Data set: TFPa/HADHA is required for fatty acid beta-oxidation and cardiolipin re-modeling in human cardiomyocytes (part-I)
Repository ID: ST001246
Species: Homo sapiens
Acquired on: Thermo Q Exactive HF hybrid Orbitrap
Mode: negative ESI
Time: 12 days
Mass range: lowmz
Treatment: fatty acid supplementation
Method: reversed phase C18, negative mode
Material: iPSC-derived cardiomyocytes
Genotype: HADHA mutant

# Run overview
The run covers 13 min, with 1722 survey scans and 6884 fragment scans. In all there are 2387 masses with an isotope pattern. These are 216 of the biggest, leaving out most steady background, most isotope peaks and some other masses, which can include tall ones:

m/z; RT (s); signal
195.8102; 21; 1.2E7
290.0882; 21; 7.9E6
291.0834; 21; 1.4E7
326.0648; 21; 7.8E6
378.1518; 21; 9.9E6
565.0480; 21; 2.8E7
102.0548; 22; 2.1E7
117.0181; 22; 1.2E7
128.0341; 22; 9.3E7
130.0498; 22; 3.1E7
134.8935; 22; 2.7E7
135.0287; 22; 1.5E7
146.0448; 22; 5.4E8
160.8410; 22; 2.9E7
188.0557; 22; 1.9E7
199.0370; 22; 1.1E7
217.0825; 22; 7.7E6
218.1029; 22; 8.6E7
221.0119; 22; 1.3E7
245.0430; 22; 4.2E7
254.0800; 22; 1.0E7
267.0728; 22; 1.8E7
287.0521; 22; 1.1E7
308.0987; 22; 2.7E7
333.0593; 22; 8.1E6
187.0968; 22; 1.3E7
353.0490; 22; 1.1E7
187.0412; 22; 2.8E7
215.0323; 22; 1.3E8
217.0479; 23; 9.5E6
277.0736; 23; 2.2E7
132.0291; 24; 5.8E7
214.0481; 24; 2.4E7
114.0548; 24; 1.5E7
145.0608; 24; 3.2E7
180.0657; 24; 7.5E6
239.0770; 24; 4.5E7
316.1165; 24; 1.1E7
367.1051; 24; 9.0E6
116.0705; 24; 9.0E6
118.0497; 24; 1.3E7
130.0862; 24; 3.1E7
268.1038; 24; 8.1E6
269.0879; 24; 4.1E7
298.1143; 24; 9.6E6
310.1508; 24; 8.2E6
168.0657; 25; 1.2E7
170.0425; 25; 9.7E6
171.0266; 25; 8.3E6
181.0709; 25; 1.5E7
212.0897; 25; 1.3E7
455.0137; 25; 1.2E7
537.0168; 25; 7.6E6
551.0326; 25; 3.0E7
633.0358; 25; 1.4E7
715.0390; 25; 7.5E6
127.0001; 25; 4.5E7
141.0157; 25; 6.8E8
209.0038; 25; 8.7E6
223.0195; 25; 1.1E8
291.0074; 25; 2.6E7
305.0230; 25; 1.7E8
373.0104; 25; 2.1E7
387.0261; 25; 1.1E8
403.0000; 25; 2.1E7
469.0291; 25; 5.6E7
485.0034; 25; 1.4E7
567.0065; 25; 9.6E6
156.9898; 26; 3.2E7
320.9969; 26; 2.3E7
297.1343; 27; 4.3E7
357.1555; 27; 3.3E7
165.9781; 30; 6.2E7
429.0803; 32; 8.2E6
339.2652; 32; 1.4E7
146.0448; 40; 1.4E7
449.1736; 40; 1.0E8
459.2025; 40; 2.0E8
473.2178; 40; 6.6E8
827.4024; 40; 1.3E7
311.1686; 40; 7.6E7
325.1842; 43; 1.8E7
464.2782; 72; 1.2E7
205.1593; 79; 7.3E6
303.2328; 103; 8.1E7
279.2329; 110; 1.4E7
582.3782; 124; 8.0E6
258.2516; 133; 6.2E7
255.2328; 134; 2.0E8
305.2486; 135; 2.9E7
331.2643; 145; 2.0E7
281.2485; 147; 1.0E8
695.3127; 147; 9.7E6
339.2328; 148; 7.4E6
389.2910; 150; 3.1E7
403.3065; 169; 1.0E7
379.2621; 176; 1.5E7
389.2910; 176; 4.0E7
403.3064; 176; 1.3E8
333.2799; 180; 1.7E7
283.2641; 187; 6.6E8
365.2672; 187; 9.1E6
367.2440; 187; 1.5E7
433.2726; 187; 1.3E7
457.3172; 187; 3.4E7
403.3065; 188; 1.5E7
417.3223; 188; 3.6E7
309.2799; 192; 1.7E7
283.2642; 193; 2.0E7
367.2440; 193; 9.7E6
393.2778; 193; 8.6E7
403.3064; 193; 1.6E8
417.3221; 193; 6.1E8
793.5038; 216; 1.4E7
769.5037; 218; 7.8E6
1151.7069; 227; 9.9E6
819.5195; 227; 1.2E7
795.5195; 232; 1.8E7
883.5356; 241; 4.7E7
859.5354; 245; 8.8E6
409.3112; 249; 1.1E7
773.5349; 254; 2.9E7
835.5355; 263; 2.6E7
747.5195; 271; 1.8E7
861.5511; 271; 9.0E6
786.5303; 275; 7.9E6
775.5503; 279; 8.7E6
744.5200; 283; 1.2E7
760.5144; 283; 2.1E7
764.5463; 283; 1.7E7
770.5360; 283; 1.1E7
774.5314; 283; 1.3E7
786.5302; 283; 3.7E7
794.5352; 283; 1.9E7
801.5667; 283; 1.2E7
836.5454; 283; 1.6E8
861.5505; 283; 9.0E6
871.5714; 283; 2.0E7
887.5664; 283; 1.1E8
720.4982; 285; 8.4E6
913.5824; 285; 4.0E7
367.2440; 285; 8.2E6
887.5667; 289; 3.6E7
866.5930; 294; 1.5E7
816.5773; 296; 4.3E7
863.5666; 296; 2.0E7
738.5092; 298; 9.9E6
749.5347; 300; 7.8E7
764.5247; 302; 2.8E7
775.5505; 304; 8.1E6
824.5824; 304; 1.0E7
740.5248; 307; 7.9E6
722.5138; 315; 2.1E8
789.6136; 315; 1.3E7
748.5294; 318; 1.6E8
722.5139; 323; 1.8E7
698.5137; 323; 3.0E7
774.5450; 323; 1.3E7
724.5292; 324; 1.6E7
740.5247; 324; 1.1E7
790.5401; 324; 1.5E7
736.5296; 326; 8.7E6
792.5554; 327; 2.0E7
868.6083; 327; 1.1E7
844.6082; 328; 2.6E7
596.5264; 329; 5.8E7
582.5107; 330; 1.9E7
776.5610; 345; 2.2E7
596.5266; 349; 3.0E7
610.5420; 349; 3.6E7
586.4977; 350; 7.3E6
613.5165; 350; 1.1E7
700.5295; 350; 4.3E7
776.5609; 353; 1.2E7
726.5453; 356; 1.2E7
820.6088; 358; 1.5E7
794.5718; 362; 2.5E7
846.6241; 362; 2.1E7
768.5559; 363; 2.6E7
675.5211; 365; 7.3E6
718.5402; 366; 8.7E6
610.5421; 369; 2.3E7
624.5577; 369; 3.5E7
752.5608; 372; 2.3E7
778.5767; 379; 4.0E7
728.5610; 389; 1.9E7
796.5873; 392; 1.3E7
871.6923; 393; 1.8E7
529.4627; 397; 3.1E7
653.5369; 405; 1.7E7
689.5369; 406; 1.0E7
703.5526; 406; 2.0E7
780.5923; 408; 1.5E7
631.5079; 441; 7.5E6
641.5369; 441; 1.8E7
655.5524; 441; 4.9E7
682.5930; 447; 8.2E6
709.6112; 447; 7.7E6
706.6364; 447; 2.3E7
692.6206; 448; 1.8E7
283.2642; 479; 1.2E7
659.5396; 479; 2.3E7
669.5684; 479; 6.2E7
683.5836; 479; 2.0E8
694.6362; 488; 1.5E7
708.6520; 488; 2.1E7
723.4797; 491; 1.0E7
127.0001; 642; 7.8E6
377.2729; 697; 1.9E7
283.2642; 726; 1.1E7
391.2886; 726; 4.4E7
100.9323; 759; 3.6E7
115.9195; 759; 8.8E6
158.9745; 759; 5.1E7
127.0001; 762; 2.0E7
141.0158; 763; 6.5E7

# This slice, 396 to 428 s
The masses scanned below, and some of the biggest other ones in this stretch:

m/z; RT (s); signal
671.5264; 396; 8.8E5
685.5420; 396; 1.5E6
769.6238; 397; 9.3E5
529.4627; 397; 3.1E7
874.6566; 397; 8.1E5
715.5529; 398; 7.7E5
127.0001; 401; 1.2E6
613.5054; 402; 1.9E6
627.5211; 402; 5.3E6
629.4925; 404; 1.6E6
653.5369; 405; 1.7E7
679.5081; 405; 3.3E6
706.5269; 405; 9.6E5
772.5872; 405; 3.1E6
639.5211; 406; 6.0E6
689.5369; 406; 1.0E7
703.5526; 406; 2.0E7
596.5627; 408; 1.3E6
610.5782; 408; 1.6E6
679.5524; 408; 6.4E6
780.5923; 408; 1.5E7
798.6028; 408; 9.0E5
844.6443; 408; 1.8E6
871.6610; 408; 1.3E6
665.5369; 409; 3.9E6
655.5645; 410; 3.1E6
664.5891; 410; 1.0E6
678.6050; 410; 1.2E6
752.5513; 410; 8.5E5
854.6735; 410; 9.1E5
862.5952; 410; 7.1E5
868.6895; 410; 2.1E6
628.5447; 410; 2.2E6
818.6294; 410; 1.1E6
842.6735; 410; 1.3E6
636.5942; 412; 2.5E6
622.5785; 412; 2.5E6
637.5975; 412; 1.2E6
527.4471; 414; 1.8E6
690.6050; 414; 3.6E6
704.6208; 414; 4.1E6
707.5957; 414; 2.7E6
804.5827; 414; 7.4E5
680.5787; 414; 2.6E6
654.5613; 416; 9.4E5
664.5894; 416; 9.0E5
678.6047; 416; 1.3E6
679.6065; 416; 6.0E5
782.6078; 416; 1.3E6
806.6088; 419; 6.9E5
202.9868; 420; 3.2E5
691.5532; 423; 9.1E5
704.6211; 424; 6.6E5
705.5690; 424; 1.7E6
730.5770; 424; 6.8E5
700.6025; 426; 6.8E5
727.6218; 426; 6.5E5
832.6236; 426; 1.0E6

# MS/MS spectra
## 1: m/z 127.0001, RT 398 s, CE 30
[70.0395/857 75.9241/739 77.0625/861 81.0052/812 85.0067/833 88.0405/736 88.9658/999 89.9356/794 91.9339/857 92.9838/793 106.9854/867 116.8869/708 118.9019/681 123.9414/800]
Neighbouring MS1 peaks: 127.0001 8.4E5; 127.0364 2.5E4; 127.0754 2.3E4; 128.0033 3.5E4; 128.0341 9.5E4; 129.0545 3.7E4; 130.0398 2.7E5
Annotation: Likely inorganic or metal-containing ion.

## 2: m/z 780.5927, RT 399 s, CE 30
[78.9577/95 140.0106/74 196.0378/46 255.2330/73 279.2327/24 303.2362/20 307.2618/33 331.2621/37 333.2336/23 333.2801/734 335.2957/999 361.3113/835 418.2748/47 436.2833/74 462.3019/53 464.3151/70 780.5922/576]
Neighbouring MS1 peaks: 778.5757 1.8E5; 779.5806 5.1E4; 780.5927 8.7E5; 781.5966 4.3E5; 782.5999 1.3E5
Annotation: Ion C45H83NO7P-, likely [M-H]- of C45H84NO7P; structure open. Class: Glycerophospholipids.
Assigned peaks:
196.0378: C5H11NO5P-
255.2330: C16H31O2-
333.2801: C22H37O2-
335.2957: C22H39O2-
361.3113: C24H41O2-
418.2748: C28H36NO2-
436.2833: C21H43NO6P-
464.3151: C23H47NO6P-
780.5922: C45H83NO7P- (precursor)

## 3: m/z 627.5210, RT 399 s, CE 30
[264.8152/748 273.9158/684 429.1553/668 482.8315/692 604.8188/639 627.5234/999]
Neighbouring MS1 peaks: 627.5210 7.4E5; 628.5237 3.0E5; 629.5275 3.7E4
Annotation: Likely inorganic or metal-containing ion.

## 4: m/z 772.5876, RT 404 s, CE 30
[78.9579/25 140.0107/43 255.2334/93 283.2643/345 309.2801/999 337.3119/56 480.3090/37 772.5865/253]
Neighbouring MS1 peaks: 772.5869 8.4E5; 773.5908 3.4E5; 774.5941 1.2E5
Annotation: Level 3: PE 18:0_20:1 | C43H84NO8P | [M-H]-.
Assigned peaks:
255.2334: C16H31O2-
283.2643: C18H35O2-
309.2801: C20H37O2-
337.3119: C22H41O2-
772.5865: C43H83NO8P- (precursor)

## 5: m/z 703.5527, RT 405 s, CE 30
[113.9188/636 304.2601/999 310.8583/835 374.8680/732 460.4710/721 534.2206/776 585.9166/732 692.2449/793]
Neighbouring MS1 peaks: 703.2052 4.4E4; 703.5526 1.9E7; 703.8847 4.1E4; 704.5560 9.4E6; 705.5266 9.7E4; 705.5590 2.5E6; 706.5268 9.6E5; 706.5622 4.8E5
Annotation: Best ion formula, uncertain: C43H75O7-. A better scan would help confirm this. Much of the strong signal is not assigned to this ion.

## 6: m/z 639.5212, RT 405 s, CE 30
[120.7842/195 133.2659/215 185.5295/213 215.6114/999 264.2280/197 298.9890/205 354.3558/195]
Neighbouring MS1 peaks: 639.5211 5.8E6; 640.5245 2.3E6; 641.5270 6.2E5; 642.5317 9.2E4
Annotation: Likely inorganic or metal-containing ion. A better scan would help confirm this.

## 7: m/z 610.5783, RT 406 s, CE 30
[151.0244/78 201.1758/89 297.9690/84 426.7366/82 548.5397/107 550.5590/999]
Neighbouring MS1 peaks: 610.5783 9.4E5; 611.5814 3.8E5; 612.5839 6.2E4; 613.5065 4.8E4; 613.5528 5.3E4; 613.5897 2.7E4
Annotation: Best ion formula, uncertain: C38H76NO4-.

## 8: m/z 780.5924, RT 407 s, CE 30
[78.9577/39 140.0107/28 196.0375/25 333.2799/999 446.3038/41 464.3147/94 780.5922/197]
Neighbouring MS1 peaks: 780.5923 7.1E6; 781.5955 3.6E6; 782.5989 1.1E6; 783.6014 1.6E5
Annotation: Ion C45H83NO7P-, likely [M-H]- of C45H84NO7P; structure open. Class: Glycerophospholipids.
Assigned peaks:
333.2799: C22H37O2-
446.3038: C23H45NO5P-
464.3147: C23H47NO6P-
780.5922: C45H83NO7P- (precursor)

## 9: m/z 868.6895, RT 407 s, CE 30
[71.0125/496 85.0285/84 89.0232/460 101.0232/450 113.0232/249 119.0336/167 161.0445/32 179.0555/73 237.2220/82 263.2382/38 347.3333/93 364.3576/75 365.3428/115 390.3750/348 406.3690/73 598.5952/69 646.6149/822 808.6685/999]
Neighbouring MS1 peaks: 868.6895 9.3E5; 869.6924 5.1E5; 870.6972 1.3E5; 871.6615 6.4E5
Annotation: Ion C50H94NO10-, likely [M+CH3COO]- of C48H91NO8; structure open. Class: Sphingolipids.
Assigned peaks:
85.0285: C4H5O2-
179.0555: C6H11O6-
237.2220: C16H29O-
364.3576: C24H46NO-
365.3428: C24H45O2-
390.3750: C26H48NO-
406.3690: C26H48NO2-
646.6149: C42H80NO3-
808.6685: C48H90NO8-

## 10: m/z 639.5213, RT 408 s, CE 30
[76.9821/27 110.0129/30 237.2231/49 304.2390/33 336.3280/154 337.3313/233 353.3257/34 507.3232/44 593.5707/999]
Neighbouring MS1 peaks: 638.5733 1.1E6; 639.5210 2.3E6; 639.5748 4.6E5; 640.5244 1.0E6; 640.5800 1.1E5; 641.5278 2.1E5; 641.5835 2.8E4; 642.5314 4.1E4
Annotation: Likely inorganic or metal-containing ion. A better scan would help confirm this.

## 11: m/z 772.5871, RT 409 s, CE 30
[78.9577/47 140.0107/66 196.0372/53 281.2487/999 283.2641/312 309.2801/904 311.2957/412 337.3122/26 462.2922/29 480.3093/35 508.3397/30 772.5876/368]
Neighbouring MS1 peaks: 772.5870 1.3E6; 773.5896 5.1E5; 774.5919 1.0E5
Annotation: Lipid: PE 38:1 (C43H84NO8P, [M-H]-).
Assigned peaks:
196.0372: C5H11NO5P-
281.2487: C18H33O2-
283.2641: C18H35O2-
309.2801: C20H37O2-
311.2957: C20H39O2-
772.5876: C43H83NO8P- (precursor)

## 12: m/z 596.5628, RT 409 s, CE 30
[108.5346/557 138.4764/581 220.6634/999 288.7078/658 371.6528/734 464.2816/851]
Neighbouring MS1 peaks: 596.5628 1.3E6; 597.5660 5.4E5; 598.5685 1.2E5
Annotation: Best ion formula, uncertain: C37H74NO4-. Much of the strong signal is not assigned to this ion.

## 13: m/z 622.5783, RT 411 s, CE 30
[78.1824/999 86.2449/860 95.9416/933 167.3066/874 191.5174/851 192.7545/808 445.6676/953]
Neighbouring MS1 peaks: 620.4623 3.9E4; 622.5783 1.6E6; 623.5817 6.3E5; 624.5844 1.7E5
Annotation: Best ion formula, uncertain: C39H76NO4-. A better scan would help confirm this. Much of the strong signal is not assigned to this ion.

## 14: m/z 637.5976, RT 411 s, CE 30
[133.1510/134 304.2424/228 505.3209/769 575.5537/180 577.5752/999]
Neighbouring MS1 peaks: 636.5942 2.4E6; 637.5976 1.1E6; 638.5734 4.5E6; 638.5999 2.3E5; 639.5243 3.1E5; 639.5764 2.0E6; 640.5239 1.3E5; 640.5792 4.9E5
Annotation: Best ion formula, uncertain: C40H78NO4-. What was isolated is the M+1 isotope of that ion.

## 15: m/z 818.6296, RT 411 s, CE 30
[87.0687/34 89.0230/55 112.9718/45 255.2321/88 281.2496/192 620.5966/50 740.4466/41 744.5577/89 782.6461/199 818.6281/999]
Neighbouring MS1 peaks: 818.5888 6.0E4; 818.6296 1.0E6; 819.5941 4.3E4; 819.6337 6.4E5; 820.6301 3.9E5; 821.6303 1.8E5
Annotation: Best ion formula, uncertain: C45H89NO9P-. A better scan would help confirm this.

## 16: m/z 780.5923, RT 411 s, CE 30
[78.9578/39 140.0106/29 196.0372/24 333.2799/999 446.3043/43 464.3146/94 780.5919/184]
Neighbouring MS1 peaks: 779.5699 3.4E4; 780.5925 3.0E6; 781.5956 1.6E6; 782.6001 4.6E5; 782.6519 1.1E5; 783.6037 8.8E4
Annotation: Ion C45H83NO7P-, likely [M-H]- of C45H84NO7P; structure open. Class: Glycerophospholipids.
Assigned peaks:
333.2799: C22H37O2-
446.3043: C23H45NO5P-
464.3146: C23H47NO6P-
780.5919: C45H83NO7P- (precursor)

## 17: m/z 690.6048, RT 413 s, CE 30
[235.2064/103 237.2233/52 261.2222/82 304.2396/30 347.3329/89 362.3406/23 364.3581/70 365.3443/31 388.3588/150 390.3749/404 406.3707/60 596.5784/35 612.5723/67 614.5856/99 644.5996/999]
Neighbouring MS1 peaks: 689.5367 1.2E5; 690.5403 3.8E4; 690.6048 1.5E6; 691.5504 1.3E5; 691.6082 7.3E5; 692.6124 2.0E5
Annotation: Ion formula C43H80NO5-; adduct and structure open.
Assigned peaks:
235.2064: C16H27O-
261.2222: C18H29O-
364.3581: C24H46NO-
388.3588: C26H46NO-
390.3749: C26H48NO-
612.5723: C41H74NO2-
644.5996: C42H78NO3-

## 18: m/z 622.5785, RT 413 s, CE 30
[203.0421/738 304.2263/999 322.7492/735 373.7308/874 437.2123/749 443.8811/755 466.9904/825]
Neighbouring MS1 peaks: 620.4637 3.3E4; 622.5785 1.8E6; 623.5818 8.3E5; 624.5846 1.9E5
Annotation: Best ion formula, uncertain: C39H76NO4-. A better scan would help confirm this. Much of the strong signal is not assigned to this ion.

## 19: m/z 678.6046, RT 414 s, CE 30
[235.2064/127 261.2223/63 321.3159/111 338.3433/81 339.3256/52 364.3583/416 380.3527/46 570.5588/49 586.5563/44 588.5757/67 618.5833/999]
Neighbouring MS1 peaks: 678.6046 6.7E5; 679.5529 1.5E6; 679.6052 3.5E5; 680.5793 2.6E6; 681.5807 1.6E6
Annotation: Tentatively the lipid Cer 40:2;O2 (C40H77NO3, [M+CH3COO]-).
Assigned peaks:
235.2064: C16H27O-
261.2223: C18H29O-
321.3159: C22H41O-
338.3433: C22H44NO-
364.3583: C24H46NO-
380.3527: C24H46NO2-
586.5563: C39H72NO2-
618.5833: C40H76NO3-

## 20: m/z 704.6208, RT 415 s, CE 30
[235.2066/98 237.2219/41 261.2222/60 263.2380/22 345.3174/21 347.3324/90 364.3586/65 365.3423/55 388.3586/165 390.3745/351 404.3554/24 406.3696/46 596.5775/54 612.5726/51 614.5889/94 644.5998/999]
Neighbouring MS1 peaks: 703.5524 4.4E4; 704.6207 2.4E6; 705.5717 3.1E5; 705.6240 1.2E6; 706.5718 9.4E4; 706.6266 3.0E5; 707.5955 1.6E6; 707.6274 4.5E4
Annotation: Elutes with scan 17, and together they fit one molecule, C42H79NO3, as [M+HCOO]- there and [M+CH3COO]- here. Tentatively the lipid Cer 42:3;O2 (C42H79NO3, [M+CH3COO]-).
Assigned peaks:
235.2066: C16H27O-
237.2219: C16H29O-
261.2222: C18H29O-
347.3324: C24H43O-
364.3586: C24H46NO-
365.3423: C24H45O2-
388.3586: C26H46NO-
390.3745: C26H48NO-
406.3696: C26H48NO2-
596.5775: C41H74NO-
612.5726: C41H74NO2-
614.5889: C41H76NO2-
644.5998: C42H78NO3-

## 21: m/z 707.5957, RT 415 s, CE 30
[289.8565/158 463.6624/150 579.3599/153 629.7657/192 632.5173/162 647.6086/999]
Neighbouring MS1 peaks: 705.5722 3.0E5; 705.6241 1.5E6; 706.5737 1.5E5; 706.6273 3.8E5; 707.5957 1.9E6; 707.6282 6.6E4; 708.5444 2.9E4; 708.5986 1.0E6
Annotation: Comes out with scan 20, and together they fit one molecule, C42H79NO3, as [M+CH3COO]- there and [M+NO3]- here. Going by this scan only: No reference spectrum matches. Candidate ion formulas, none certain: C42H79N2O6- 0.18.

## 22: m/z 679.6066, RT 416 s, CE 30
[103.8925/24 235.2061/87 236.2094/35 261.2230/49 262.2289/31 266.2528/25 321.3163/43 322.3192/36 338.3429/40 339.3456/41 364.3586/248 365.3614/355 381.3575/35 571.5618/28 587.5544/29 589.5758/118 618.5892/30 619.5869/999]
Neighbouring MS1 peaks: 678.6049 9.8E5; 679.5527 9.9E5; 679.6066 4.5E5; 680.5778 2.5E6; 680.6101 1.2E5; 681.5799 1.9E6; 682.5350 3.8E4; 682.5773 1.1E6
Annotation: Ion formula C42H80NO5-; adduct and structure open. What was isolated is the M+1 isotope of that ion. The spectrum may be mixed.

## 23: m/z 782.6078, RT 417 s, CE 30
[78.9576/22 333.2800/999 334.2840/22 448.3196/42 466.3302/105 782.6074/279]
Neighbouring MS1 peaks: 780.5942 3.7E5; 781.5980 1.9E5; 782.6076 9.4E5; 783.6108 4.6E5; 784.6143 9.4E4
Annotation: Ion C45H85NO7P-, likely [M-H]- of C45H86NO7P; structure open. Class: Glycerophospholipids. A better scan would help confirm this.
Assigned peaks:
333.2800: C22H37O2-
448.3196: C23H47NO5P-
466.3302: C23H49NO6P-
782.6074: C45H85NO7P- (precursor)

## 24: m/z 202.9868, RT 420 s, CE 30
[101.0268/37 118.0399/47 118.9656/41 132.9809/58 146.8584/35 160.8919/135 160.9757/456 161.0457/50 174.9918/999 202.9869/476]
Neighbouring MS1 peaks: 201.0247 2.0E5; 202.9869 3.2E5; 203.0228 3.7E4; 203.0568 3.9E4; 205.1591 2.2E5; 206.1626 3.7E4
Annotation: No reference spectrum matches. Candidate ion formulas, none certain: C6H4ClN2O4- 0.61. Under C6H4ClN2O4-: assigned ions: 174.9918 C5H4ClN2O3-, 160.9757 C4H2ClN2O3-, 132.9809 C3H2ClN2O2-, 118.9656 C2ClN2O2-. Mass differences fit CO to 174.9918, C2H2O to 160.9757.

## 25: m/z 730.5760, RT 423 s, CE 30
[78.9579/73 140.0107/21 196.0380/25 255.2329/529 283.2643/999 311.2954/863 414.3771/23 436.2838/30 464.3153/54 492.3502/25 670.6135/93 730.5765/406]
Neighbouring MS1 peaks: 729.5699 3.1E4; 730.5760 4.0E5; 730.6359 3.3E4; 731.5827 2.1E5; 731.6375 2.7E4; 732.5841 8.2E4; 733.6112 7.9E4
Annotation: Ion C41H81NO7P-, likely [M-H]- of C41H82NO7P; structure open.
Assigned peaks:
255.2329: C16H31O2-
283.2643: C18H35O2-
311.2954: C20H39O2-
464.3153: C23H47NO6P-
730.5765: C41H81NO7P- (precursor)

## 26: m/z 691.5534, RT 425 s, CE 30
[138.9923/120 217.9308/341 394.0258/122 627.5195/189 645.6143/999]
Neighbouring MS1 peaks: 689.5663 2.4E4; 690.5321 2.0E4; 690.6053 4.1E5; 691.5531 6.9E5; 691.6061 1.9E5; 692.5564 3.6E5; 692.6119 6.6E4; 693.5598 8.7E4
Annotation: Likely inorganic or metal-containing ion.

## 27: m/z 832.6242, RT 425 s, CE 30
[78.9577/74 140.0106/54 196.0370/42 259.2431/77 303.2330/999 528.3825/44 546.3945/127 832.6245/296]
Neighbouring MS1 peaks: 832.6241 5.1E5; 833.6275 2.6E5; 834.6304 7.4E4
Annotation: Ion C49H87NO7P-, likely [M-H]- of C49H88NO7P; structure open. Class: Glycerophospholipids.
Assigned peaks:
196.0370: C5H11NO5P-
259.2431: C19H31-
303.2330: C20H31O2-
528.3825: C29H55NO5P-
832.6245: C49H87NO7P- (precursor)

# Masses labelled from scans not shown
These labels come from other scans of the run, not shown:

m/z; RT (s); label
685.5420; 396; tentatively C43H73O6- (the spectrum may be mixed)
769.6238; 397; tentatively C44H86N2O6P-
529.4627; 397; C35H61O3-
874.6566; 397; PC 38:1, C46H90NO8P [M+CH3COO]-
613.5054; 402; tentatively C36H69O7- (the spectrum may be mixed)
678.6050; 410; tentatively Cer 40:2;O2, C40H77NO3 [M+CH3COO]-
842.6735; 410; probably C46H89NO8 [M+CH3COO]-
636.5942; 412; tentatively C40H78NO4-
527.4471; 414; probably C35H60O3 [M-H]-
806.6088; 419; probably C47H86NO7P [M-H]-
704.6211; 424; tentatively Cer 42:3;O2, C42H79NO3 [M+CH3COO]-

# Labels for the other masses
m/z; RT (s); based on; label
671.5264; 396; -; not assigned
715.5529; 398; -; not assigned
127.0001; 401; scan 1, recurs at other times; probably an inorganic or metal-containing ion (perhaps background, or a peak's tail)
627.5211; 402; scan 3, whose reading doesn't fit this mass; not assigned
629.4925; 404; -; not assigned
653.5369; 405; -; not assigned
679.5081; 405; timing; probably [M+Cl]- of the molecule that gives 703.5526 (tentatively C41H72O5)
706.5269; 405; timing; probably [M+NO3]- of the molecule that gives 703.5526 (tentatively C41H72O5)
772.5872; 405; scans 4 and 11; PE 18:0_20:1, C43H84NO8P [M-H]-
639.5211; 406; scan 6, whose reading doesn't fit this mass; not assigned
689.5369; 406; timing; probably [M+HCOO]- of the molecule that gives 703.5526 (tentatively C41H72O5)
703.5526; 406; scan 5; tentatively C43H75O7- (the spectrum may be mixed), which with 689.5369, 679.5081 and 706.5269 fits [M+CH3COO]- of C41H72O5
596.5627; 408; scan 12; tentatively C37H74NO4- (the spectrum may be mixed)
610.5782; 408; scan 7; tentatively C38H76NO4-
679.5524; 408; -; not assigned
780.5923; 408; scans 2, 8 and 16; probably C45H84NO7P [M-H]-
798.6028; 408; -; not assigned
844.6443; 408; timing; probably [M+Cl]- of the molecule that gives 868.6895 (C48H91NO8)
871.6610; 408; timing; probably [M+NO3]- of the molecule that gives 868.6895 (C48H91NO8)
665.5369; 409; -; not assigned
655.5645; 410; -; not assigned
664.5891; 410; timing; probably [M+HCOO]- of the molecule that gives 678.6050 (tentatively Cer 40:2;O2)
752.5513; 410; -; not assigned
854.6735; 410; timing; probably [M+HCOO]- of the molecule that gives 868.6895 (C48H91NO8)
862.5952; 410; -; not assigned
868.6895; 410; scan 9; probably C48H91NO8 [M+CH3COO]-
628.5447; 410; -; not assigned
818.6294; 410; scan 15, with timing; tentatively C45H89NO9P-, though it may just be [M+Cl]- of the molecule that gives 842.6735 (C46H89NO8)
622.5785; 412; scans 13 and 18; tentatively C39H76NO4- (the spectrum may be mixed)
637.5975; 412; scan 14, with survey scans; probably an isotope peak of 636.5942
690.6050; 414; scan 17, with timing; probably [M+HCOO]- of the molecule that gives 704.6208 (tentatively Cer 42:3;O2)
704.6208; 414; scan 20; tentatively Cer 42:3;O2, C42H79NO3 [M+CH3COO]-
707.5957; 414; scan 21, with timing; probably [M+NO3]- of the molecule that gives 704.6208 (tentatively Cer 42:3;O2)
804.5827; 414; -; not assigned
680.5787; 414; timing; probably [M+Cl]- of the molecule that gives 704.6208 (tentatively Cer 42:3;O2)
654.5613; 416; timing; probably [M+Cl]- of the molecule that gives 678.6047 (tentatively Cer 40:2;O2)
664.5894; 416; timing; probably [M+HCOO]- of the molecule that gives 678.6047 (tentatively Cer 40:2;O2)
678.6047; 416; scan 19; tentatively Cer 40:2;O2, C40H77NO3 [M+CH3COO]-
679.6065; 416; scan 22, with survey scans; probably an isotope peak of 678.6047
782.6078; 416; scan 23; probably C45H86NO7P [M-H]-
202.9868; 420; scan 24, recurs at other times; not assigned (perhaps background, or a peak's tail)
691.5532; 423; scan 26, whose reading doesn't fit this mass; not assigned
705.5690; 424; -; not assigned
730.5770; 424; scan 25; probably C41H82NO7P [M-H]-
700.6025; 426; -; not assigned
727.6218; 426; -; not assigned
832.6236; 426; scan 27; probably C49H88NO7P [M-H]-

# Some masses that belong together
- At 406 s, 4 masses probably come from one molecule, C41H72O5: 703.5526 [M+CH3COO]-, 689.5369 [M+HCOO]-, 679.5081 [M+Cl]- and 706.5269 [M+NO3]-.
- At 410 s, 2 masses probably come from one molecule, tentatively Cer 40:2;O2 (C40H77NO3): 678.6050 [M+CH3COO]- and 664.5891 [M+HCOO]-.
- At 410 s, 4 masses probably come from one molecule, C48H91NO8: 868.6895 [M+CH3COO]-, 854.6735 [M+HCOO]-, 844.6443 [M+Cl]- and 871.6610 [M+NO3]-.
- At 414 s, 4 masses probably come from one molecule, tentatively Cer 42:3;O2 (C42H79NO3): 704.6208 [M+CH3COO]-, 690.6050 [M+HCOO]-, 680.5787 [M+Cl]- and 707.5957 [M+NO3]-.
- At 416 s, 3 masses probably come from one molecule, tentatively Cer 40:2;O2 (C40H77NO3): 678.6047 [M+CH3COO]-, 664.5894 [M+HCOO]- and 654.5613 [M+Cl]-.